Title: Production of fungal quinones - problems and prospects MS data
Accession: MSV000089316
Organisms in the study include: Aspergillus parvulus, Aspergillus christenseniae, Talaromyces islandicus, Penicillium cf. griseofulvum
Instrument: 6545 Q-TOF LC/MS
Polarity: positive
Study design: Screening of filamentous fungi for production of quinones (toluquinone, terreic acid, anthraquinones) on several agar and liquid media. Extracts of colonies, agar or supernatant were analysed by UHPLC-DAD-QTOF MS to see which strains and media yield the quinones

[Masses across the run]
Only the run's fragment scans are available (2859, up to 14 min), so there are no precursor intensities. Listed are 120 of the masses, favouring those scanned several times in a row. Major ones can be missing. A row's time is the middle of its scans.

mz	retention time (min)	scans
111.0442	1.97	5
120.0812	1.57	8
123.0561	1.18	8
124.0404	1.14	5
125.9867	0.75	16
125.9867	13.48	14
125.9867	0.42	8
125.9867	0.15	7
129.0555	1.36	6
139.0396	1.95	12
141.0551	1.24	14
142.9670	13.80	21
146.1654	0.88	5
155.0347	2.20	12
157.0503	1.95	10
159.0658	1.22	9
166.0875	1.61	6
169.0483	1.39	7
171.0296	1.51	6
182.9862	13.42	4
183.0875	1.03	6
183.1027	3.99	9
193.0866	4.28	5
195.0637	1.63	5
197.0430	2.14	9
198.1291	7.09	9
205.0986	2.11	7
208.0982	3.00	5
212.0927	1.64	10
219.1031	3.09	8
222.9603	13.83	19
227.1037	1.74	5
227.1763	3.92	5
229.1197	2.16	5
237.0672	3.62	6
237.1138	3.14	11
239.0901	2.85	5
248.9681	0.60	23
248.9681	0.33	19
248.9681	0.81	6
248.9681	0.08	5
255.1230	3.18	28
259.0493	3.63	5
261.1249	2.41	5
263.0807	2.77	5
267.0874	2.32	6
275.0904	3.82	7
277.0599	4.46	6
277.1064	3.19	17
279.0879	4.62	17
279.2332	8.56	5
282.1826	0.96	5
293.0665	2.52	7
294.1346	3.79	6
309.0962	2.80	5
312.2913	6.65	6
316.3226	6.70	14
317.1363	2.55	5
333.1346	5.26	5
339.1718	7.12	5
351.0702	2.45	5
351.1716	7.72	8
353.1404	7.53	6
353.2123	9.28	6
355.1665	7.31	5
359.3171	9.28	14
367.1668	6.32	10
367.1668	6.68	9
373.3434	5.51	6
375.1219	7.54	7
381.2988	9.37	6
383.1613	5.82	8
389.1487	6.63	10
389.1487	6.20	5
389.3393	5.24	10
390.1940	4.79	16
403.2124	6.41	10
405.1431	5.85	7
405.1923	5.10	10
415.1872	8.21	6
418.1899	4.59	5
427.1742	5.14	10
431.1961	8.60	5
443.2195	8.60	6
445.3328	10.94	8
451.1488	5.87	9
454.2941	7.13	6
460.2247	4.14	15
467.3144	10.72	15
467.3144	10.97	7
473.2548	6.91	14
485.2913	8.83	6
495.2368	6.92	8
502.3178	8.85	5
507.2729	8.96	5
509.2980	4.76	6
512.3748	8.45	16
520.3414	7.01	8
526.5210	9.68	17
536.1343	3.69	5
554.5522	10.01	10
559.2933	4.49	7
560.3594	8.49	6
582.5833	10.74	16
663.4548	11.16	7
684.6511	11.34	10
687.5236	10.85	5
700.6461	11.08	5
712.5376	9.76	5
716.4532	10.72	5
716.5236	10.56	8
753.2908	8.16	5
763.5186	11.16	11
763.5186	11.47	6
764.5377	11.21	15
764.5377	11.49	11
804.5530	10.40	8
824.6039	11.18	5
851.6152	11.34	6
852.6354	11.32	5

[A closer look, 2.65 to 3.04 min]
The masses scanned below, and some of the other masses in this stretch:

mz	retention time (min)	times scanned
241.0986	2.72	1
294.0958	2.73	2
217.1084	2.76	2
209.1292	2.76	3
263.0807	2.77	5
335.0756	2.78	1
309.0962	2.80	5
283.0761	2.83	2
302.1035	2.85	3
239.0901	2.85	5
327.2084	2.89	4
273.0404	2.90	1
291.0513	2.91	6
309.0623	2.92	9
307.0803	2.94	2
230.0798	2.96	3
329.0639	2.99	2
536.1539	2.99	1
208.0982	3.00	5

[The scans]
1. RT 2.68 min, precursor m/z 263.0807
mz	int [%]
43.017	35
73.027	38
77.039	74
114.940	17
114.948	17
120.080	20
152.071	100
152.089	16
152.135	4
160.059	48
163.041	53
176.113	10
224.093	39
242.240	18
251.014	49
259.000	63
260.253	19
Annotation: Ion C14H12N2NaO2+, likely [M+Na]+ of C14H12N2O2; structure open. This ion alone may not settle the call. Estimated probability 0.91.
Annotated peaks:
  43.017 = C2H3O+
  73.027 = C3H5O2+ (loss of C11H7N2Na)
  77.039 = C6H5+ (loss of C8H7N2NaO2)
  120.080 = C8H10N+ (loss of C6H2NNaO2)
  152.071 = C8H10NO2+ (loss of C6H2NNa)

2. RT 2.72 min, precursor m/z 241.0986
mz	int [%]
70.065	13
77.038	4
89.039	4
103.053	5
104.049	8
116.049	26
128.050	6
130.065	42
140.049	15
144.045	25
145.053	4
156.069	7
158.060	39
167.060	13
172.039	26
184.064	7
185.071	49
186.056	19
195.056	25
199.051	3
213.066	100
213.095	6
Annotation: Comes out with scan 1, and together they fit one molecule, C14H12N2O2, as [M+Na]+ there and [M+H]+ here. So this ion is probably C14H13N2O2+.
Annotated peaks:
  70.065 = C4H8N+ (loss of C10H5NO2)
  89.039 = C7H5+ (loss of C7H8N2O2)
  104.049 = C7H6N+ (loss of C7H7NO2)
  116.049 = C8H6N+ (loss of C6H7NO2)
  128.050 = C9H6N+ (loss of C5H7NO2)
  130.065 = C9H8N+ (loss of C5H5NO2)
  140.049 = C10H6N+ (loss of C4H7NO2)
  144.045 = C9H6NO+ (loss of C5H7NO)
  158.060 = C10H8NO+ (loss of C4H5NO)
  167.060 = C11H7N2+ (loss of C3H6O2)
  172.039 = C10H6NO2+ (loss of C4H7N)
  185.071 = C11H9N2O+ (loss of C3H4O)
  186.056 = C11H8NO2+ (loss of C3H5N)
  195.056 = C12H7N2O+ (loss of C2H6O)
  213.066 = C12H9N2O2+ (loss of C2H4)

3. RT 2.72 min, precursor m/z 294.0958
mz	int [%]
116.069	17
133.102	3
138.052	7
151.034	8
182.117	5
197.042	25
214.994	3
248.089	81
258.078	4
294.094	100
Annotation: Ion C12H17NNaO6+, likely [M+Na]+ of C12H17NO6; structure open. This ion alone may not settle the call. Estimated probability 0.75.
Annotated peaks:
  116.069 = C5H10NO2+ (loss of C7H7NaO4)
  138.052 = C5H9NNaO2+ (loss of C7H8O4)
  182.117 = C10H16NO2+ (loss of C2HNaO4)
  197.042 = C7H10NaO5+ (loss of C5H7NO)
  248.089 = C11H15NNaO4+ (loss of CH2O2)
  294.094 = C12H17NNaO6+ precursor

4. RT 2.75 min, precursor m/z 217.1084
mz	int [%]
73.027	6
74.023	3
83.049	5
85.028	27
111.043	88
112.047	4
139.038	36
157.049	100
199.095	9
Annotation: Ion formula probably C10H17O5+. Estimated probability 0.51.
Annotated peaks:
  73.027 = C3H5O2+ (loss of C7H12O3)
  83.049 = C5H7O+ (loss of C5H10O4)
  85.028 = C4H5O2+ (loss of C6H12O3)
  111.043 = C6H7O2+ (loss of C4H10O3)
  139.038 = C7H7O3+
  157.049 = C7H9O4+ (loss of C3H8O)
  199.095 = C10H15O4+ (loss of H2O)

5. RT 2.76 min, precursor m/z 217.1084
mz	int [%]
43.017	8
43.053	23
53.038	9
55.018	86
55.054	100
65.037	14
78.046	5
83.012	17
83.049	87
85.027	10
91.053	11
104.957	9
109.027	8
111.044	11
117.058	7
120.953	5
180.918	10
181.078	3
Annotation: Ion C10H17O5+, likely [M+H]+ of C10H16O5; structure open. Estimated probability 0.92.
Annotated peaks:
  43.017 = C2H3O+ (loss of C8H14O4)
  43.053 = C3H7+ (loss of C7H10O5)
  53.038 = C4H5+ (loss of C6H12O5)
  55.018 = C3H3O+ (loss of C7H14O4)
  55.054 = C4H7+ (loss of C6H10O5)
  83.012 = C4H3O2+ (loss of C6H14O3)
  83.049 = C5H7O+ (loss of C5H10O4)
  85.027 = C4H5O2+ (loss of C6H12O3)
  91.053 = C7H7+
  109.027 = C6H5O2+
  111.044 = C6H7O2+ (loss of C4H10O3)

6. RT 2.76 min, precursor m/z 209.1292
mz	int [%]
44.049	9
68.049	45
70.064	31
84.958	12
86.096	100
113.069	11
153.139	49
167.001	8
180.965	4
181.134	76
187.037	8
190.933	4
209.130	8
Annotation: The ion is C11H17N2O2+. Estimated probability 1.00. Class: Carboxylic acids and derivatives.
Annotated peaks:
  44.049 = C2H6N+ (loss of C9H11NO2)
  68.049 = C4H6N+ (loss of C7H11NO2)
  70.064 = C4H8N+ (loss of C7H9NO2)
  86.096 = C5H12N+ (loss of C6H5NO2)
  113.069 = C5H9N2O+ (loss of C6H8O)
  153.139 = C9H17N2+ (loss of C2O2)
  181.134 = C10H17N2O+ (loss of CO)
  209.130 = C11H17N2O2+ precursor

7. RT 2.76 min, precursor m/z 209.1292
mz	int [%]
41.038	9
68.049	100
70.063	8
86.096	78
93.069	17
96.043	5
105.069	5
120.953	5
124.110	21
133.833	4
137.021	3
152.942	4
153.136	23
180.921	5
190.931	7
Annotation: The ion is C11H17N2O2+. Estimated probability 1.00. Class: Carboxylic acids and derivatives.
Annotated peaks:
  41.038 = C3H5+ (loss of C8H12N2O2)
  68.049 = C4H6N+ (loss of C7H11NO2)
  86.096 = C5H12N+ (loss of C6H5NO2)
  93.069 = C7H9+ (loss of C4H8N2O2)
  96.043 = C5H6NO+ (loss of C6H11NO)
  105.069 = C8H9+ (loss of C3H8N2O2)

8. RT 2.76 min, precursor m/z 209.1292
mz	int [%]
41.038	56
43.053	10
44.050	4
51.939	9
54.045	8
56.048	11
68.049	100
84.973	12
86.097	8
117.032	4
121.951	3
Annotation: The ion is C11H17N2O2+. Estimated probability 0.99.
Annotated peaks:
  41.038 = C3H5+ (loss of C8H12N2O2)
  43.053 = C3H7+ (loss of C8H10N2O2)
  68.049 = C4H6N+ (loss of C7H11NO2)
  86.097 = C5H12N+ (loss of C6H5NO2)
  117.032 = C8H5O+

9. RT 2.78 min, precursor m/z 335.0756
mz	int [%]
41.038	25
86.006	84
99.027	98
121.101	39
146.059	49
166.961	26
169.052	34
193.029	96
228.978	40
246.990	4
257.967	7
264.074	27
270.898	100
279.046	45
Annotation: Small ions: 121.101 C9H13+, 41.038 C3H5+.

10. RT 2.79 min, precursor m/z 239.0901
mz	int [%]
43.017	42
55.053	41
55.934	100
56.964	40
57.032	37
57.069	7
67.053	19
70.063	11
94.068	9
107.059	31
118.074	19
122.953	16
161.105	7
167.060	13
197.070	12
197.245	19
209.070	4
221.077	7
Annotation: Small ions: 57.069 C4H9+, 57.032 C3H5O+, 55.053 C4H7+, 43.017 C2H3O+.

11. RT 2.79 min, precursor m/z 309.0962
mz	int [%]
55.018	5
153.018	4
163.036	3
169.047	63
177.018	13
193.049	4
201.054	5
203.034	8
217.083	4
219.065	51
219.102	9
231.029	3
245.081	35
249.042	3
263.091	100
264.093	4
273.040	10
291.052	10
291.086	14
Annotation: Ion formula probably C13H18NaO7+. A better scan would help confirm this.

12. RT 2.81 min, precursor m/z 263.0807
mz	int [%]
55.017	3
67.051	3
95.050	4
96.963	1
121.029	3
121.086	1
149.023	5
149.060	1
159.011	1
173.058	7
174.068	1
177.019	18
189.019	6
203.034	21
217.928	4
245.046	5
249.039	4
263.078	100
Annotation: Ion C14H12N2NaO2+, likely [M+Na]+ of C14H12N2O2; structure open. This ion alone may not settle the call. Estimated probability 0.85.
Annotated peaks:
  55.017 = C3H3O+
  121.029 = C7H5O2+ (loss of C7H7N2Na)
  149.060 = C9H9O2+ (loss of C5H3N2Na)
  173.058 = C11H9O2+ (loss of C3H3N2Na)
  263.078 = C14H12N2NaO2+ precursor

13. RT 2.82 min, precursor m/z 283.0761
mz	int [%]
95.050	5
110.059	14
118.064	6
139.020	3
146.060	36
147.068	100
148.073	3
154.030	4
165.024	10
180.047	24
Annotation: Ion C12H15N2O4S+, likely [M+H]+ of C12H14N2O4S; structure open. Estimated probability 0.89.
Annotated peaks:
  95.050 = C6H7O+ (loss of C6H8N2O3S)
  110.059 = C6H8NO+ (loss of C6H7NO3S)
  118.064 = C8H8N+ (loss of C4H7NO4S)
  146.060 = C9H8NO+ (loss of C3H7NO3S)
  147.068 = C9H9NO+•
  180.047 = C9H10NOS+ (loss of C3H5NO3)

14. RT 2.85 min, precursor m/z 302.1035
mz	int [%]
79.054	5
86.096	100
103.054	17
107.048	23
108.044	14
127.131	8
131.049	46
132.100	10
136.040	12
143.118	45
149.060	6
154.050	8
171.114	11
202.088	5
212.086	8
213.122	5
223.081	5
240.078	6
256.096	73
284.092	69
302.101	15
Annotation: Ion C16H16NO5+, likely [M+H]+ of C16H15NO5; structure open. Estimated probability 0.93.
Annotated peaks:
  79.054 = C6H7+
  103.054 = C8H7+ (loss of C8H9NO5)
  107.048 = C7H7O+ (loss of C9H9NO4)
  108.044 = C6H6NO+ (loss of C10H10O4)
  131.049 = C9H7O+ (loss of C7H9NO4)
  136.040 = C7H6NO2+ (loss of C9H10O3)
  149.060 = C9H9O2+ (loss of C7H7NO3)
  154.050 = C7H8NO3+ (loss of C9H8O2)
  256.096 = C15H14NO3+ (loss of CH2O2)
  284.092 = C16H14NO4+ (loss of H2O)
  302.101 = C16H16NO5+ precursor

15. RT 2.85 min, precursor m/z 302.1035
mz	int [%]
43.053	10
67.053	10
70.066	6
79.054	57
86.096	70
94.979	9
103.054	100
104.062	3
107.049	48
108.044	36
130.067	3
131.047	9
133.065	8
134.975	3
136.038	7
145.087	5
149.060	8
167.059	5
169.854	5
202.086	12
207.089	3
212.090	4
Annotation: Ion formula probably C16H16NO5+. Estimated probability 0.73.
Annotated peaks:
  43.053 = C3H7+
  67.053 = C5H7+
  70.066 = C4H8N+
  79.054 = C6H7+
  103.054 = C8H7+ (loss of C8H9NO5)
  107.049 = C7H7O+ (loss of C9H9NO4)
  108.044 = C6H6NO+ (loss of C10H10O4)
  133.065 = C9H9O+ (loss of C7H7NO4)
  136.038 = C7H6NO2+ (loss of C9H10O3)
  149.060 = C9H9O2+ (loss of C7H7NO3)
  202.086 = C12H12NO2+ (loss of C4H4O3)

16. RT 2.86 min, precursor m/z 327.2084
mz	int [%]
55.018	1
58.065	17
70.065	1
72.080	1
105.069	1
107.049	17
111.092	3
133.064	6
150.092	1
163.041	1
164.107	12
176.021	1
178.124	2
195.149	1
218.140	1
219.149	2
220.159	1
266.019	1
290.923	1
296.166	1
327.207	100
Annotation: The ion is C20H27N2O2+. Estimated probability 1.00.
Annotated peaks:
  55.018 = C3H3O+
  58.065 = C3H8N+
  72.080 = C4H10N+
  105.069 = C8H9+
  107.049 = C7H7O+
  111.092 = C6H11N2+
  133.064 = C9H9O+ (loss of C11H18N2O)
  150.092 = C9H12NO+ (loss of C11H15NO)
  164.107 = C10H14NO+ (loss of C10H13NO)
  195.149 = C11H19N2O+ (loss of C9H8O)
  219.149 = C13H19N2O+ (loss of C7H8O)
  327.207 = C20H27N2O2+ precursor

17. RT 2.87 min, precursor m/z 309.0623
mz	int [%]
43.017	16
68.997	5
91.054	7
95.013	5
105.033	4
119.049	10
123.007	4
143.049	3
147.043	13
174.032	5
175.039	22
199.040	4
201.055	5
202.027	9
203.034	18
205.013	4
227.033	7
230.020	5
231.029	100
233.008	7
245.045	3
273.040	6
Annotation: Ion C14H13O8+, likely [M+H]+ of C14H12O8; structure open. Estimated probability 0.99.
Annotated peaks:
  43.017 = C2H3O+
  68.997 = C3HO2+
  91.054 = C7H7+
  95.013 = C5H3O2+
  119.049 = C8H7O+ (loss of C6H6O7)
  147.043 = C9H7O2+ (loss of C5H6O6)
  175.039 = C10H7O3+ (loss of C4H6O5)
  201.055 = C12H9O3+ (loss of C2H4O5)
  203.034 = C11H7O4+ (loss of C3H6O4)
  227.033 = C13H7O4+
  231.029 = C12H7O5+ (loss of C2H6O3)
  273.040 = C14H9O6+ (loss of 2 H2O)
Chance of each structure for C14H12O8 [M+H]+:
  0.35 CC(=O)CC(O)c1coc2cc(O)c(O)c(C(=O)O)c2c1=O
  0.65 something else

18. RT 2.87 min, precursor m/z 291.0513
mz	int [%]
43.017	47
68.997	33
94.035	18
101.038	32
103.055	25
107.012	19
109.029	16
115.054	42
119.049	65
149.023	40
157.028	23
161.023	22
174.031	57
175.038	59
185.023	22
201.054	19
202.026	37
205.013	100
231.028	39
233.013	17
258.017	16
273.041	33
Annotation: The ion is best explained as C14H11O7+.
Annotated peaks:
  43.017 = C2H3O+
  68.997 = C3HO2+
  101.038 = C8H5+ (loss of C6H6O7)
  103.055 = C8H7+ (loss of C6H4O7)
  109.029 = C6H5O2+ (loss of C8H6O5)
  115.054 = C9H7+ (loss of C5H4O7)
  119.049 = C8H7O+ (loss of C6H4O6)
  149.023 = C8H5O3+ (loss of C6H6O4)
  161.023 = C9H5O3+ (loss of C5H6O4)
  174.031 = C10H6O3+•
  175.038 = C10H7O3+ (loss of C4H4O4)
  201.054 = C12H9O3+ (loss of C2H2O4)
  202.026 = C11H6O4+•
  231.028 = C12H7O5+ (loss of C2H4O2)
  273.041 = C14H9O6+ (loss of H2O)

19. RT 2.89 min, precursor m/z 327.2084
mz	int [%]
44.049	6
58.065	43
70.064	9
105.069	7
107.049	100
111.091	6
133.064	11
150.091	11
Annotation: [M+H]+ of C20H26N2O2; best candidate, uncertain: CN1CC(Cc2ccc(O)cc2)N(C)CC1Cc1ccc(O)cc1. Estimated probability 0.64.
Annotated peaks:
  44.049 = C2H6N+
  58.065 = C3H8N+
  70.064 = C4H8N+
  105.069 = C8H9+
  107.049 = C7H7O+
  111.091 = C6H11N2+
  133.064 = C9H9O+ (loss of C11H18N2O)
  150.091 = C9H12NO+ (loss of C11H15NO)
Chance of each structure for C20H26N2O2 [M+H]+:
  0.64 CN1CC(Cc2ccc(O)cc2)N(C)CC1Cc1ccc(O)cc1
  0.36 something else

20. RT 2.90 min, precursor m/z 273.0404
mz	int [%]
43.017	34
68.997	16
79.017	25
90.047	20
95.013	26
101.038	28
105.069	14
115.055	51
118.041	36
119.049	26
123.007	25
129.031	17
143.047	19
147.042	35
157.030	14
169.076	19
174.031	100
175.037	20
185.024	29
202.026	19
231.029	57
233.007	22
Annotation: Elutes with scan 17, and together they fit one molecule, C14H12O8, as [M+H]+ there and [M+H-2H2O]+ here. So this ion is probably C14H9O6+.
Annotated peaks:
  43.017 = C2H3O+
  68.997 = C3HO2+
  79.017 = C5H3O+ (loss of C9H6O5)
  95.013 = C5H3O2+ (loss of C9H6O4)
  101.038 = C8H5+ (loss of C6H4O6)
  118.041 = C8H6O+•
  174.031 = C10H6O3+•
  202.026 = C11H6O4+•
  231.029 = C12H7O5+ (loss of C2H2O)

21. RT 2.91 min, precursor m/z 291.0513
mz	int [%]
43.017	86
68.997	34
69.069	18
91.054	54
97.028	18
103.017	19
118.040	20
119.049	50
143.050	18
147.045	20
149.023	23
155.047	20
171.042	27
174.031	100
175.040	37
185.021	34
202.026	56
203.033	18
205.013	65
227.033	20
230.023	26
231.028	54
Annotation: Ion C14H11O7+, likely [M+H]+ of C14H10O7; structure open. Estimated probability 0.95.
Annotated peaks:
  43.017 = C2H3O+
  68.997 = C3HO2+
  91.054 = C7H7+ (loss of C7H4O7)
  97.028 = C5H5O2+ (loss of C9H6O5)
  118.040 = C8H6O+•
  119.049 = C8H7O+ (loss of C6H4O6)
  143.050 = C10H7O+ (loss of C4H4O6)
  149.023 = C8H5O3+ (loss of C6H6O4)
  171.042 = C11H7O2+ (loss of C3H4O5)
  174.031 = C10H6O3+•
  175.040 = C10H7O3+ (loss of C4H4O4)
  202.026 = C11H6O4+•
  203.033 = C11H7O4+ (loss of C3H4O3)
  227.033 = C13H7O4+ (loss of CH2O2 + H2O)
  231.028 = C12H7O5+ (loss of C2H4O2)

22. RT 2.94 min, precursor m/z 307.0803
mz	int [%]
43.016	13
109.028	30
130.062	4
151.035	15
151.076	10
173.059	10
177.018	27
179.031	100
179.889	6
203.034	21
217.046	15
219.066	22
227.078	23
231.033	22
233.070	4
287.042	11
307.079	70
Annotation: Small ions: 151.076 C9H11O2+, 43.016 C2H3O+.

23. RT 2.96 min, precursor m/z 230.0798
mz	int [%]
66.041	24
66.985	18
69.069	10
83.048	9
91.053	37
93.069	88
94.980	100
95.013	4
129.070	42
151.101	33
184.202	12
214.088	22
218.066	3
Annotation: Ion formula probably C11H13NNaO3+.

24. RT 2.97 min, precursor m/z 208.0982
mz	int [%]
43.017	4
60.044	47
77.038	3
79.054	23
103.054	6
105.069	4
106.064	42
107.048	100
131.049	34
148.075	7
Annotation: [M+H]+ of C11H13NO3, probably 3-acetamido-3-phenylpropanoic acid, CC(=O)NC(CC(=O)O)c1ccccc1. Estimated probability 0.76. Class: Phenylpropanoic acids.
Annotated peaks:
  43.017 = C2H3O+ (loss of C9H11NO2)
  60.044 = C2H6NO+ (loss of C9H8O2)
  79.054 = C6H7+ (*c1ccccc1)
  103.054 = C8H7+ (loss of C3H7NO3)
  106.064 = C7H8N+ (loss of C4H6O3)
  107.048 = C7H7O+ (loss of C4H7NO2)
  131.049 = C9H7O+ (loss of C2H7NO2)
  148.075 = C9H10NO+ (*C(NC(C)=O)c1ccccc1)
Chance of each structure for C11H13NO3 [M+H]+:
  0.76 3-acetamido-3-phenylpropanoic acid, CC(=O)NC(CC(=O)O)c1ccccc1
  0.24 something else

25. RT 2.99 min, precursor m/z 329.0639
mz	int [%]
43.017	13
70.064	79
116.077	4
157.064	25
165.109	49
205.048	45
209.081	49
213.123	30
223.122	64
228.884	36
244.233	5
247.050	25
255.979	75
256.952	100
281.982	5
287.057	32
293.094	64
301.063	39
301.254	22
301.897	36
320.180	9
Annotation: Small ions: 70.064 C4H8N+, 43.017 C2H3O+. Commonly read as 70.064 (proline immonium), though other structures fit.

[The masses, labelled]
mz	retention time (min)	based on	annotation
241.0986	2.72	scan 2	probably C14H12N2O2 [M+H]+
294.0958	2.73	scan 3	probably C12H17NO6 [M+Na]+
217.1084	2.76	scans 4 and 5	probably C10H16O5 [M+H]+
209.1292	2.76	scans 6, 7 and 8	C11H17N2O2+
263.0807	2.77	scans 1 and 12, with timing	probably [M+Na]+ of the molecule that gives 241.0986 (C14H12N2O2)
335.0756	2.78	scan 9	not assigned
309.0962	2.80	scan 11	tentatively C13H18NaO7+
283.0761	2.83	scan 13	probably C12H14N2O4S [M+H]+
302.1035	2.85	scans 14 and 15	probably C16H15NO5 [M+H]+
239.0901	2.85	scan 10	not assigned
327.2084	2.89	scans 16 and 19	tentatively CN1CC(Cc2ccc(O)cc2)N(C)CC1Cc1ccc(O)cc1, C20H26N2O2 [M+H]+
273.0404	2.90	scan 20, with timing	probably [M+H-2H2O]+ of the molecule that gives 309.0623 (C14H12O8)
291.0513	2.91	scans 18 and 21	probably C14H10O7 [M+H]+
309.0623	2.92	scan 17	probably C14H12O8 [M+H]+
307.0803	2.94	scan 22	not assigned
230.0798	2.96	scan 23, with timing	probably [M+Na]+ of the molecule that gives 208.0982 (likely 3-acetamido-3-phenylpropanoic acid)
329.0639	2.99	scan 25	not assigned
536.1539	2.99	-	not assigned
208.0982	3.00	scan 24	likely 3-acetamido-3-phenylpropanoic acid, C11H13NO3 [M+H]+

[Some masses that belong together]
- At 2.72 min, 2 masses probably come from one molecule, C14H12N2O2: 241.0986 [M+H]+ and 263.0807 [M+Na]+.
- At 2.92 min, 2 masses probably come from one molecule, C14H12O8: 309.0623 [M+H]+ and 273.0404 [M+H-2H2O]+.
- At 3.00 min, 2 masses probably come from one molecule, likely 3-acetamido-3-phenylpropanoic acid (C11H13NO3): 208.0982 [M+H]+ and 230.0798 [M+Na]+.